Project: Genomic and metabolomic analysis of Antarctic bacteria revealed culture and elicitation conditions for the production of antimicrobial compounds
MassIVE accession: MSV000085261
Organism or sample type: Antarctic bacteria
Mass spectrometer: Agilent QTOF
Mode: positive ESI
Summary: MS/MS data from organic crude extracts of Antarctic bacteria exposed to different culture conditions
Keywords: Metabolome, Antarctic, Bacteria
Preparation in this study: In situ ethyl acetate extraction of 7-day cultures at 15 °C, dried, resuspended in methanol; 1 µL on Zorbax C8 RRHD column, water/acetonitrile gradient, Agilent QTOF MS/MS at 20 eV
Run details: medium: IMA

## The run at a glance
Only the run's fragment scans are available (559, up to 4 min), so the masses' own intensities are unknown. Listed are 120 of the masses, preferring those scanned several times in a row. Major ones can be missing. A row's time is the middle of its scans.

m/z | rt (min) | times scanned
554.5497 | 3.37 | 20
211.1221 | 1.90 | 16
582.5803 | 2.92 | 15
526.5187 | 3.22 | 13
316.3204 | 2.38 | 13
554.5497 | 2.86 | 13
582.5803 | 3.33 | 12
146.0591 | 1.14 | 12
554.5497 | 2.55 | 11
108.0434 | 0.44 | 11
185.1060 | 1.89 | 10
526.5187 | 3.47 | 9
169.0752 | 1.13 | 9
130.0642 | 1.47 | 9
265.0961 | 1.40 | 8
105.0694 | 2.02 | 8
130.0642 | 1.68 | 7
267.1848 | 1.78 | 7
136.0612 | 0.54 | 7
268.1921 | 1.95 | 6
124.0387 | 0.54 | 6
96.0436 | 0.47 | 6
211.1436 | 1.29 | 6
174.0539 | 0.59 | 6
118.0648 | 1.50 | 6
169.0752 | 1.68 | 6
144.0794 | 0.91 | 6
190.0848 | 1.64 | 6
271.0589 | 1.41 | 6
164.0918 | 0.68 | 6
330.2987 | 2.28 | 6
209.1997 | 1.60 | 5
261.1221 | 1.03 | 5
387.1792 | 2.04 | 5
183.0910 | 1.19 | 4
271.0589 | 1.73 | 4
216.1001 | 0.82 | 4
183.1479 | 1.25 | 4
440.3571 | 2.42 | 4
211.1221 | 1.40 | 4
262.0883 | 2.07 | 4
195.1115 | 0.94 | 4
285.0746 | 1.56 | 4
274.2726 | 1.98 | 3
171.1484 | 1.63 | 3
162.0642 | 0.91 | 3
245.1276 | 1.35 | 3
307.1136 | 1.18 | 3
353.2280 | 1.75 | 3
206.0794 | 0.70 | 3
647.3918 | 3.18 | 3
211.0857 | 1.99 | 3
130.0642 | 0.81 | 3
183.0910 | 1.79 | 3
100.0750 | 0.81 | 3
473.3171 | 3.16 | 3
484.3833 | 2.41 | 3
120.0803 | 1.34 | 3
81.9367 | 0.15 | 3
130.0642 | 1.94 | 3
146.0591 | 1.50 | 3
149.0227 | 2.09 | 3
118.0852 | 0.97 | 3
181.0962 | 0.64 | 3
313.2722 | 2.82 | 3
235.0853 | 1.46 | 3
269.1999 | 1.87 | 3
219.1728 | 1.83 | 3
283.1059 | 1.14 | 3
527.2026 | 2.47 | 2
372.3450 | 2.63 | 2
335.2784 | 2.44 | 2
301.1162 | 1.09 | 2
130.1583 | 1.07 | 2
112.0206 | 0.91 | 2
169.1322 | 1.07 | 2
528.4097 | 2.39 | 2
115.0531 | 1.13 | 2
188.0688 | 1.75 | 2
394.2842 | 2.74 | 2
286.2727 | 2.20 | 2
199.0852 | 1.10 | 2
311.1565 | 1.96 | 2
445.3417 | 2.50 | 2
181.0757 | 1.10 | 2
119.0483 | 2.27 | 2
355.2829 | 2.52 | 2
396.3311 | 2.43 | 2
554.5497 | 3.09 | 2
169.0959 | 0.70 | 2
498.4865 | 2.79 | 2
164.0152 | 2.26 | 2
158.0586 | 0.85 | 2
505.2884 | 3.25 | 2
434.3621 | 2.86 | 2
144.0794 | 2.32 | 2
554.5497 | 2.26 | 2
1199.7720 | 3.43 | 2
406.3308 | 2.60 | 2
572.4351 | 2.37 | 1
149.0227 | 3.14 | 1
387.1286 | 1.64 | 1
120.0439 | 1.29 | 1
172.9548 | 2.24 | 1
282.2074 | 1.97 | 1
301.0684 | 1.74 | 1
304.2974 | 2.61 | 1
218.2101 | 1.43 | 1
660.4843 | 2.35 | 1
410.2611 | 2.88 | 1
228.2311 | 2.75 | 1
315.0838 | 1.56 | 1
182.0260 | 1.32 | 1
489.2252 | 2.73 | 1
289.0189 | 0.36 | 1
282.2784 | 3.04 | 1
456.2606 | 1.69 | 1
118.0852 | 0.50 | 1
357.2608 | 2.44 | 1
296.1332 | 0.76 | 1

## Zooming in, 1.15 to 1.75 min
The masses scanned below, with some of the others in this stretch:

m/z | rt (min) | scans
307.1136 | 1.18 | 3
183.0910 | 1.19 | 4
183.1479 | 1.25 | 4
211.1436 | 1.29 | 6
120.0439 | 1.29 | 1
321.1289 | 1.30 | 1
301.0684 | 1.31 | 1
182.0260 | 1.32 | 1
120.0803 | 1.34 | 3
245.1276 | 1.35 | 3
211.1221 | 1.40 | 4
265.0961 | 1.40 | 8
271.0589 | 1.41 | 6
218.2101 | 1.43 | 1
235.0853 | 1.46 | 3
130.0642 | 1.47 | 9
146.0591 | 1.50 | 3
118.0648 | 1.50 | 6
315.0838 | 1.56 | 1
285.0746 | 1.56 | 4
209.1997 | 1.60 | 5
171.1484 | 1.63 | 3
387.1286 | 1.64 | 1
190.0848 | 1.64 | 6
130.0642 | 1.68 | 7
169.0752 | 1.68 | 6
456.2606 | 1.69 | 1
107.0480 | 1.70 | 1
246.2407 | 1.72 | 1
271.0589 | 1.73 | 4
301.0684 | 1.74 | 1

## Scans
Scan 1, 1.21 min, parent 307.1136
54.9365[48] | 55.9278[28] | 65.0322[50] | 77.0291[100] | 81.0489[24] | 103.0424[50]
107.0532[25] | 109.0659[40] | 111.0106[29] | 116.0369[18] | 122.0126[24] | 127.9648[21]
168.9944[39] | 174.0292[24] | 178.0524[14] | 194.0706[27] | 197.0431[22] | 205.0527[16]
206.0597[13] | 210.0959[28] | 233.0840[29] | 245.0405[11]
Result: Low-mass fragments fit 109.0659 C7H9O+. No formula scored well. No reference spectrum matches.

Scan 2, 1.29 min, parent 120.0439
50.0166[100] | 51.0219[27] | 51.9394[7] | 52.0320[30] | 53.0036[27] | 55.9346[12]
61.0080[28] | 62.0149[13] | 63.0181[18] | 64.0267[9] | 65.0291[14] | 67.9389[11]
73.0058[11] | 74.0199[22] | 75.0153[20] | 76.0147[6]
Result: Ion formula probably C7H6NO+. Confidence 0.59.
Assigned peaks:
- m/z 53.0036 C3HO+ (C4H5N lost)

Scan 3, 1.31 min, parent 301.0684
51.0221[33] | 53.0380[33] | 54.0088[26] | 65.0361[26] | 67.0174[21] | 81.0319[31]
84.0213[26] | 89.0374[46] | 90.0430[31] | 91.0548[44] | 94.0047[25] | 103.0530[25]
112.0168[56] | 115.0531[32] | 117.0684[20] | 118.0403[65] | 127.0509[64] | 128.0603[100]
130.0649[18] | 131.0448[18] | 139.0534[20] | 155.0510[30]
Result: Ion formula probably C16H13O6+. Confidence 0.85.
Assigned peaks:
- m/z 51.0221 C4H3+
- m/z 53.0380 C4H5+
- m/z 67.0174 C4H3O+
- m/z 81.0319 C5H5O+
- m/z 89.0374 C7H5+
- m/z 91.0548 C7H7+
- m/z 103.0530 C8H7+
- m/z 115.0531 C9H7+
- m/z 117.0684 C9H9+
- m/z 139.0534 C11H7+

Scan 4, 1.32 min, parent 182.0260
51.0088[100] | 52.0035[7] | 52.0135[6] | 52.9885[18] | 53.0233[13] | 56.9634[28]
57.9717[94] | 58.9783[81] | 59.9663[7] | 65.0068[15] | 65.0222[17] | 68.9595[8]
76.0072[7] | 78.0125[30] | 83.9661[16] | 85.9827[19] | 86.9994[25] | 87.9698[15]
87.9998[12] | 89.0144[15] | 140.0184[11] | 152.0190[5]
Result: Ion formula probably C8H8NO2S+. A better scan would help confirm this. Much of the strong signal is not assigned to this ion.

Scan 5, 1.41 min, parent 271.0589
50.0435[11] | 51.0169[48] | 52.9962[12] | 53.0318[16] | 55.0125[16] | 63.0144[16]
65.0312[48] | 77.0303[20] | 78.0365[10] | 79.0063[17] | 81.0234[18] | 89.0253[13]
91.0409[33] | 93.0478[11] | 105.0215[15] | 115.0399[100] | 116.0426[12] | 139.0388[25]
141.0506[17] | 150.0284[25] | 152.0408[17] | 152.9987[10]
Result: Composition C15H11O5+; not identified further. A better scan would help confirm this. Much of the strong signal is not assigned to this ion.

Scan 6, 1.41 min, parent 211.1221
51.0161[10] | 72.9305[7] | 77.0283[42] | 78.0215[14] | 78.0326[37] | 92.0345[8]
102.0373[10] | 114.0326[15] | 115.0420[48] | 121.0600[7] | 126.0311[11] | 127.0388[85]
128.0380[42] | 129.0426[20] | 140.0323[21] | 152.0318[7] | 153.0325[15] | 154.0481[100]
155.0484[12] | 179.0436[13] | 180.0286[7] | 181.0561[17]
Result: Composition C14H15N2+; not identified further. A better scan would help confirm this. Much of the strong signal is not assigned to this ion.

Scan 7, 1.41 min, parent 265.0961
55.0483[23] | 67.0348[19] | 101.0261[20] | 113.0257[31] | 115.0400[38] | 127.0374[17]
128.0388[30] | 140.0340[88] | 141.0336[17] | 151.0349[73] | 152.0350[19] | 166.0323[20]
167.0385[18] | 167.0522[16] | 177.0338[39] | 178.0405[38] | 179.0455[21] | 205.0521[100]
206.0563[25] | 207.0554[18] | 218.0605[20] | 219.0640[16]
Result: Composition C16H13N2O2+; not identified further. A better scan would help confirm this. Much of the strong signal is not assigned to this ion.

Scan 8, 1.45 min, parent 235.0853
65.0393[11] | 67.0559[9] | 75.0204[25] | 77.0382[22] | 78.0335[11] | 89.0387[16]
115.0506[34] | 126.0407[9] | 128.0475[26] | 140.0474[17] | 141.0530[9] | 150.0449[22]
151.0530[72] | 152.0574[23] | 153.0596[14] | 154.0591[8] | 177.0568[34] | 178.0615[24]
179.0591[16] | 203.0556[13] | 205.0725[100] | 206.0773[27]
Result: Tentatively 1,3-Diphenylurea, O=C(Nc1ccccc1)Nc1ccccc1 or a related isomer (C13H12N2O, [M+Na]+). A better scan would help confirm this. Confidence 0.68.
Assigned peaks:
- m/z 65.0393 C5H5+
- m/z 77.0382 C6H5+
- m/z 78.0335 C5H4N+
- m/z 89.0387 C7H5+
- m/z 178.0615 C11H9NNa+ (C2H3NO lost)
- m/z 203.0556 C12H8N2Na+ (CH4O lost)
- m/z 205.0725 C12H10N2Na+ (CH2O lost)
Ranked candidates for C13H12N2O [M+Na]+:
- 1,3-Diphenylurea, O=C(Nc1ccccc1)Nc1ccccc1, p=0.36
- 2-[(E)-(phenylhydrazinylidene)methyl]phenol, Oc1ccccc1C=NNc1ccccc1, p=0.10
- other, p=0.54

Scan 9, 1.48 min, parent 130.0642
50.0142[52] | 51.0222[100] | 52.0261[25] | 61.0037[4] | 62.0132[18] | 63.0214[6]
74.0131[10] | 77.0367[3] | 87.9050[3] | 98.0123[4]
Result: Composition C9H8N+; not identified further. A better scan would help confirm this. Confidence 0.96.
Assigned peaks:
- m/z 51.0222 C4H3+ (C5H5N lost)
- m/z 63.0214 C5H3+ (C4H5N lost)

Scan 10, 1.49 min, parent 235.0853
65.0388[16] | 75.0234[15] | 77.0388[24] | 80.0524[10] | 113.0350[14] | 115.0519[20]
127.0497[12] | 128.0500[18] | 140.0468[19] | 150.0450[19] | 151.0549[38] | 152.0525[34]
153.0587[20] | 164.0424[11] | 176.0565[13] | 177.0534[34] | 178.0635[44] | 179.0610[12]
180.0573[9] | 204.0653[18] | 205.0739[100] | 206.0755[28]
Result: Likely formula C15H10N2O ([M+H]+, ion C15H11N2O+). A better scan would help confirm this. Confidence 0.75.
Assigned peaks:
- m/z 65.0388 C5H5+
- m/z 77.0388 C6H5+
- m/z 128.0500 C9H6N+
- m/z 151.0549 C12H7+ (C3H4N2O lost)
- m/z 178.0635 C13H8N+ (C2H3NO lost)
- m/z 179.0610 C12H7N2+ (C3H4O lost)
- m/z 205.0739 C14H9N2+ (CH2O lost)

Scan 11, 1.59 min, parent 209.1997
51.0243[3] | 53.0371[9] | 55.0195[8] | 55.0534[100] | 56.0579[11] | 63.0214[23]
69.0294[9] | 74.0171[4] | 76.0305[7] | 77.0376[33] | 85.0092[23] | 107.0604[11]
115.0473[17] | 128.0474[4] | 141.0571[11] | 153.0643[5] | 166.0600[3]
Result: Composition C13H25N2+; not identified further. A better scan would help confirm this. Confidence 0.96.
Assigned peaks:
- m/z 53.0371 C4H5+
- m/z 55.0534 C4H7+
- m/z 63.0214 C5H3+
- m/z 77.0376 C6H5+
Ranked candidates for C13H24N2 [M+H]+:
- N,N'-dicyclohexylmethanimidamide, C(=NC1CCCCC1)NC1CCCCC1, p=0.13
- other, p=0.87

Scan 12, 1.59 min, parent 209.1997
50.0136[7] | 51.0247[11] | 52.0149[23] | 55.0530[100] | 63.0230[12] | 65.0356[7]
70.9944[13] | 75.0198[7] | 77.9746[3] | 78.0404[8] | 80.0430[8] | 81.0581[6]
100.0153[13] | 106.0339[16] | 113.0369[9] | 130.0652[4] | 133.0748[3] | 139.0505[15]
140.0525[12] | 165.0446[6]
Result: Composition C13H25N2+; not identified further. A better scan would help confirm this. Confidence 0.96.
Assigned peaks:
- m/z 55.0530 C4H7+
- m/z 63.0230 C5H3+

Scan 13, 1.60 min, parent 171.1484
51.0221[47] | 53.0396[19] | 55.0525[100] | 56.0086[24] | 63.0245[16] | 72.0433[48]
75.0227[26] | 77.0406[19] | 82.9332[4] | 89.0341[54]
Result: Ion formula probably C9H19N2O+. Confidence 0.69.
Assigned peaks:
- m/z 51.0221 C4H3+
- m/z 53.0396 C4H5+
- m/z 55.0525 C4H7+
- m/z 72.0433 C3H6NO+ (C6H13N lost)

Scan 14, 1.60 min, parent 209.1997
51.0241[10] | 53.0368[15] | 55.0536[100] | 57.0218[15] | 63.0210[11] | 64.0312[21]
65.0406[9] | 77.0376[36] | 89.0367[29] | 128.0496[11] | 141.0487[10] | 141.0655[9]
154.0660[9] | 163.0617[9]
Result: Composition C13H25N2+; not identified further. A better scan would help confirm this. Confidence 0.96.
Assigned peaks:
- m/z 51.0241 C4H3+
- m/z 53.0368 C4H5+
- m/z 55.0536 C4H7+
- m/z 77.0376 C6H5+
- m/z 89.0367 C7H5+
Ranked candidates for C13H24N2 [M+H]+:
- N,N'-dicyclohexylmethanimidamide, C(=NC1CCCCC1)NC1CCCCC1, p=0.13
- other, p=0.87

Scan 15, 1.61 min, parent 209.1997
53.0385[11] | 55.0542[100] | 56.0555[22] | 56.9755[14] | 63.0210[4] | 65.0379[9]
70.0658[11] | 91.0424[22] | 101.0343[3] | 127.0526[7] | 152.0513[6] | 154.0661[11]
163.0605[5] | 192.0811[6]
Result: Composition C13H25N2+; not identified further. A better scan would help confirm this. Confidence 0.96.
Assigned peaks:
- m/z 53.0385 C4H5+
- m/z 55.0542 C4H7+
- m/z 65.0379 C5H5+
- m/z 70.0658 C4H8N+
Ranked candidates for C13H24N2 [M+H]+:
- N,N'-dicyclohexylmethanimidamide, C(=NC1CCCCC1)NC1CCCCC1, p=0.13
- other, p=0.87

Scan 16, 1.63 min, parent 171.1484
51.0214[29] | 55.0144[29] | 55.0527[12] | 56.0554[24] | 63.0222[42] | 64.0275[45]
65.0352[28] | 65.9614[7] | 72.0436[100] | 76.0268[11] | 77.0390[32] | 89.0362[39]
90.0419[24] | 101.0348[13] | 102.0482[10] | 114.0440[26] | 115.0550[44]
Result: Composition C9H19N2O+; not identified further. A better scan would help confirm this. Much of the strong signal is not assigned to this ion.

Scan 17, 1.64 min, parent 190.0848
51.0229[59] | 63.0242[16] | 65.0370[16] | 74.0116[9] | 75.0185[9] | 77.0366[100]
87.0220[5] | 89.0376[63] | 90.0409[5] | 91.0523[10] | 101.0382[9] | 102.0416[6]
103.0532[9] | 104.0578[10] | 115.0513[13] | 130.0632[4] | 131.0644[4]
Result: Ion formula probably C11H12NO2+. Confidence 0.69.
Assigned peaks:
- m/z 51.0229 C4H3+
- m/z 63.0242 C5H3+
- m/z 65.0370 C5H5+
- m/z 89.0376 C7H5+
- m/z 91.0523 C7H7+ (C4H5NO2 lost)
- m/z 101.0382 C8H5+ (C3H7NO2 lost)
- m/z 103.0532 C8H7+ (C3H5NO2 lost)
- m/z 130.0632 C9H8N+ (C2H4O2 lost)

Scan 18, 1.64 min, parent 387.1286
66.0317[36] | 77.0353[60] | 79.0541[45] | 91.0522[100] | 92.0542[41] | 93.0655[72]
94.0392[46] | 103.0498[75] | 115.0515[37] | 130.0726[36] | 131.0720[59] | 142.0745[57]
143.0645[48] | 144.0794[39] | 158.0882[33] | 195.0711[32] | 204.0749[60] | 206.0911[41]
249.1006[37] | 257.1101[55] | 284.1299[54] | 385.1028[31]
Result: Low-mass fragments fit 79.0541 C6H7+. No formula scored well. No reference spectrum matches.

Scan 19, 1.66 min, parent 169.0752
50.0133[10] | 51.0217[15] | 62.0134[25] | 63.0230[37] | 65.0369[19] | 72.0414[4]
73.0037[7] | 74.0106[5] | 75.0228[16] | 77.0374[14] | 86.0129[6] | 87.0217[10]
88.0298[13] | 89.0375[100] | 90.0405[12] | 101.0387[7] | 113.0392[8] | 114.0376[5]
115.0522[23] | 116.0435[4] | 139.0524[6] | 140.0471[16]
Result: Tentatively Norharman, c1ccc2c(c1)[nH]c1cnccc12 (C11H8N2, [M+H]+). Confidence 0.52.
Assigned peaks:
- m/z 51.0217 C4H3+
- m/z 63.0230 C5H3+
- m/z 65.0369 C5H5+
- m/z 77.0374 C6H5+ (C5H4N2 lost)
- m/z 89.0375 C7H5+ (C4H4N2 lost)
- m/z 101.0387 C8H5+ (C3H4N2 lost)
- m/z 113.0392 C9H5+ (C2H4N2 lost)
- m/z 115.0522 C9H7+ (C2H2N2 lost)
Ranked candidates for C11H8N2 [M+H]+:
- Norharman, c1ccc2c(c1)[nH]c1cnccc12, p=0.52
- C1=Cc2c[nH]c3cccc(c23)C=N1, p=0.04
- other, p=0.44

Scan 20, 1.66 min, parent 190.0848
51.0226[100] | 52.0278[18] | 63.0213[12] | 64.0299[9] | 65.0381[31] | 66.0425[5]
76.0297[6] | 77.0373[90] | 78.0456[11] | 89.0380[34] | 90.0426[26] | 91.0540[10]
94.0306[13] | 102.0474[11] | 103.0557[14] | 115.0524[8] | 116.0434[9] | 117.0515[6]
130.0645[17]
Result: Ion formula probably C11H12NO2+. Confidence 0.69.
Assigned peaks:
- m/z 51.0226 C4H3+
- m/z 63.0213 C5H3+
- m/z 65.0381 C5H5+
- m/z 77.0373 C6H5+
- m/z 89.0380 C7H5+
- m/z 91.0540 C7H7+ (C4H5NO2 lost)
- m/z 115.0524 C9H7+ (C2H5NO2 lost)
- m/z 130.0645 C9H8N+ (C2H4O2 lost)

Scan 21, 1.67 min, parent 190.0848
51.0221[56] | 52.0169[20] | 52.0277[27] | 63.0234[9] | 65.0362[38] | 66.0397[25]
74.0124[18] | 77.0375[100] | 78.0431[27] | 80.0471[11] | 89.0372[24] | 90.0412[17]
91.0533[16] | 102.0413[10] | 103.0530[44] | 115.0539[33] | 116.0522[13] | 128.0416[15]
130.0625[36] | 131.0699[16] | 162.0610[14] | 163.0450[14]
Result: Ion formula probably C11H12NO2+. Another ion of the same compound would help confirm this. Confidence 0.90.
Assigned peaks:
- m/z 51.0221 C4H3+
- m/z 63.0234 C5H3+
- m/z 77.0375 C6H5+
- m/z 89.0372 C7H5+
- m/z 91.0533 C7H7+ (C4H5NO2 lost)
- m/z 103.0530 C8H7+ (C3H5NO2 lost)
- m/z 115.0539 C9H7+ (C2H5NO2 lost)

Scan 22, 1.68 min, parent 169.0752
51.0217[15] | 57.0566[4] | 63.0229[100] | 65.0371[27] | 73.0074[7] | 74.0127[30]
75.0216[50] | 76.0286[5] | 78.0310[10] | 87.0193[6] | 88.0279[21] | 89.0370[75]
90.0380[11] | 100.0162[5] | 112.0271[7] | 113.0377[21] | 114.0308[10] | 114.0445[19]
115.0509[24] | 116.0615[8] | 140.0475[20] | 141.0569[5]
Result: Tentatively Norharman, c1ccc2c(c1)[nH]c1cnccc12 (C11H8N2, [M+H]+). Confidence 0.52.
Assigned peaks:
- m/z 51.0217 C4H3+
- m/z 63.0229 C5H3+
- m/z 65.0371 C5H5+
- m/z 89.0370 C7H5+ (C4H4N2 lost)
- m/z 113.0377 C9H5+ (C2H4N2 lost)
- m/z 140.0475 C10H6N+ (CH3N lost)
Ranked candidates for C11H8N2 [M+H]+:
- Norharman, c1ccc2c(c1)[nH]c1cnccc12, p=0.52
- C1=Cc2c[nH]c3cccc(c23)C=N1, p=0.04
- other, p=0.44

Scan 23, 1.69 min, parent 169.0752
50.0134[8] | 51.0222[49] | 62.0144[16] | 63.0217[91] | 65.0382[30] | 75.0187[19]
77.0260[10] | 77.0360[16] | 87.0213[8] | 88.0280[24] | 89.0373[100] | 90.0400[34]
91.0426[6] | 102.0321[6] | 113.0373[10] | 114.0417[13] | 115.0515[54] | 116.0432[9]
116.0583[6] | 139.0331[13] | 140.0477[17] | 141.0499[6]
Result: Tentatively Norharman, c1ccc2c(c1)[nH]c1cnccc12 (C11H8N2, [M+H]+). Confidence 0.52.
Assigned peaks:
- m/z 51.0222 C4H3+
- m/z 63.0217 C5H3+
- m/z 65.0382 C5H5+
- m/z 89.0373 C7H5+ (C4H4N2 lost)
- m/z 102.0321 C7H4N+ (C4H5N lost)
- m/z 113.0373 C9H5+ (C2H4N2 lost)
- m/z 140.0477 C10H6N+ (CH3N lost)
Ranked candidates for C11H8N2 [M+H]+:
- Norharman, c1ccc2c(c1)[nH]c1cnccc12, p=0.52
- C1=Cc2c[nH]c3cccc(c23)C=N1, p=0.04
- other, p=0.44

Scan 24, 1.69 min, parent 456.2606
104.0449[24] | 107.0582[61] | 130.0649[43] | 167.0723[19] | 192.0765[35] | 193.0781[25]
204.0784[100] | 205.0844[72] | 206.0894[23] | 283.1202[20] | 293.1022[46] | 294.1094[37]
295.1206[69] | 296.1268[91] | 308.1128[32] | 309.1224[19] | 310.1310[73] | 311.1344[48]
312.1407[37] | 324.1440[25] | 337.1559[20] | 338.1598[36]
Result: Low-mass fragments fit 130.0649 C9H8N+. Possible markers: 130.0649 (indole methylene). No formula scored well. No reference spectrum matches.

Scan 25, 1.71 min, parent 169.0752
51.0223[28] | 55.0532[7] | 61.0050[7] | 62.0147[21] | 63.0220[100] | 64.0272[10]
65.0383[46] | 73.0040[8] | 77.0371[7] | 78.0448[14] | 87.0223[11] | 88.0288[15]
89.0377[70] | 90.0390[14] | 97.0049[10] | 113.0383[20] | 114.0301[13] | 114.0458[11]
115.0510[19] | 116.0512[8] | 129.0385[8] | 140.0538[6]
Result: Tentatively Norharman, c1ccc2c(c1)[nH]c1cnccc12 (C11H8N2, [M+H]+). Confidence 0.51.
Assigned peaks:
- m/z 51.0223 C4H3+
- m/z 63.0220 C5H3+
- m/z 65.0383 C5H5+
- m/z 77.0371 C6H5+ (C5H4N2 lost)
- m/z 89.0377 C7H5+ (C4H4N2 lost)
- m/z 113.0383 C9H5+ (C2H4N2 lost)
Ranked candidates for C11H8N2 [M+H]+:
- Norharman, c1ccc2c(c1)[nH]c1cnccc12, p=0.51
- C1=Cc2c[nH]c3cccc(c23)C=N1, p=0.04
- other, p=0.45

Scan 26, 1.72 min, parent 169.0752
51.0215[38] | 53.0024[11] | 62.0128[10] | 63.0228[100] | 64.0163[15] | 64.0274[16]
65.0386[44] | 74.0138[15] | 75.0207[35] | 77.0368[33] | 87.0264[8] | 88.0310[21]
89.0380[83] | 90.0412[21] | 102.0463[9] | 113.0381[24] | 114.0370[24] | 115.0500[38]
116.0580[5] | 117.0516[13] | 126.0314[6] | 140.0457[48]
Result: Tentatively Norharman, c1ccc2c(c1)[nH]c1cnccc12 (C11H8N2, [M+H]+). Confidence 0.52.
Assigned peaks:
- m/z 51.0215 C4H3+
- m/z 63.0228 C5H3+
- m/z 65.0386 C5H5+
- m/z 77.0368 C6H5+ (C5H4N2 lost)
- m/z 89.0380 C7H5+ (C4H4N2 lost)
- m/z 113.0381 C9H5+ (C2H4N2 lost)
Ranked candidates for C11H8N2 [M+H]+:
- Norharman, c1ccc2c(c1)[nH]c1cnccc12, p=0.52
- C1=Cc2c[nH]c3cccc(c23)C=N1, p=0.04
- other, p=0.44

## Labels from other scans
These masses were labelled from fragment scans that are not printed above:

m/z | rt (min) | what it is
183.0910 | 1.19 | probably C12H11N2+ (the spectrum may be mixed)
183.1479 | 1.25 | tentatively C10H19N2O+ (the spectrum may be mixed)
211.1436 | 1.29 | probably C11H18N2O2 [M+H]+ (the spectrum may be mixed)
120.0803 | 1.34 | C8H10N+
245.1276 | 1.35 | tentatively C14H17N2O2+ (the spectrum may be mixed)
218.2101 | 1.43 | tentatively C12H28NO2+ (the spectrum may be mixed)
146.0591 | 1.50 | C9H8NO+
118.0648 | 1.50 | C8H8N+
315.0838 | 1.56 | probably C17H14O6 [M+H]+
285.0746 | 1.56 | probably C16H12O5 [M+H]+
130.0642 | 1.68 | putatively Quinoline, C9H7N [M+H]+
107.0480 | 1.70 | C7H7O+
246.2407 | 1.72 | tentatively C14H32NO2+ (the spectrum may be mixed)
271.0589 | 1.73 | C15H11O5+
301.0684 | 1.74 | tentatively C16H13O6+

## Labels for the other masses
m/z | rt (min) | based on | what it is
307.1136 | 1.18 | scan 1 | unlabelled
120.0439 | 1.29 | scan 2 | tentatively C7H6NO+
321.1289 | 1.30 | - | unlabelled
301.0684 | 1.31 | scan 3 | tentatively C16H13O6+
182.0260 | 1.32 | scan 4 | tentatively C8H8NO2S+ (the spectrum may be mixed)
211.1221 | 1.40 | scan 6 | probably C14H15N2+ (the spectrum may be mixed)
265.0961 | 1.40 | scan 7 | probably C16H13N2O2+ (the spectrum may be mixed)
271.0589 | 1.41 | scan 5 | probably C15H11O5+ (the spectrum may be mixed)
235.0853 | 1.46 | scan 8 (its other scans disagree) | tentatively 1,3-Diphenylurea or an isomer, C13H12N2O [M+Na]+, usually a lab contaminant
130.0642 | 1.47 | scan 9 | probably C9H8N+
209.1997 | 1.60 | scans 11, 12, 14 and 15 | probably C13H25N2+
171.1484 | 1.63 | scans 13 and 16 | tentatively C9H19N2O+
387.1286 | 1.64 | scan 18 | unlabelled
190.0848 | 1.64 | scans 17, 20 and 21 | tentatively C11H12NO2+
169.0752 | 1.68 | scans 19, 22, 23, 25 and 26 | tentatively Norharman, C11H8N2 [M+H]+
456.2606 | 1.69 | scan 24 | unlabelled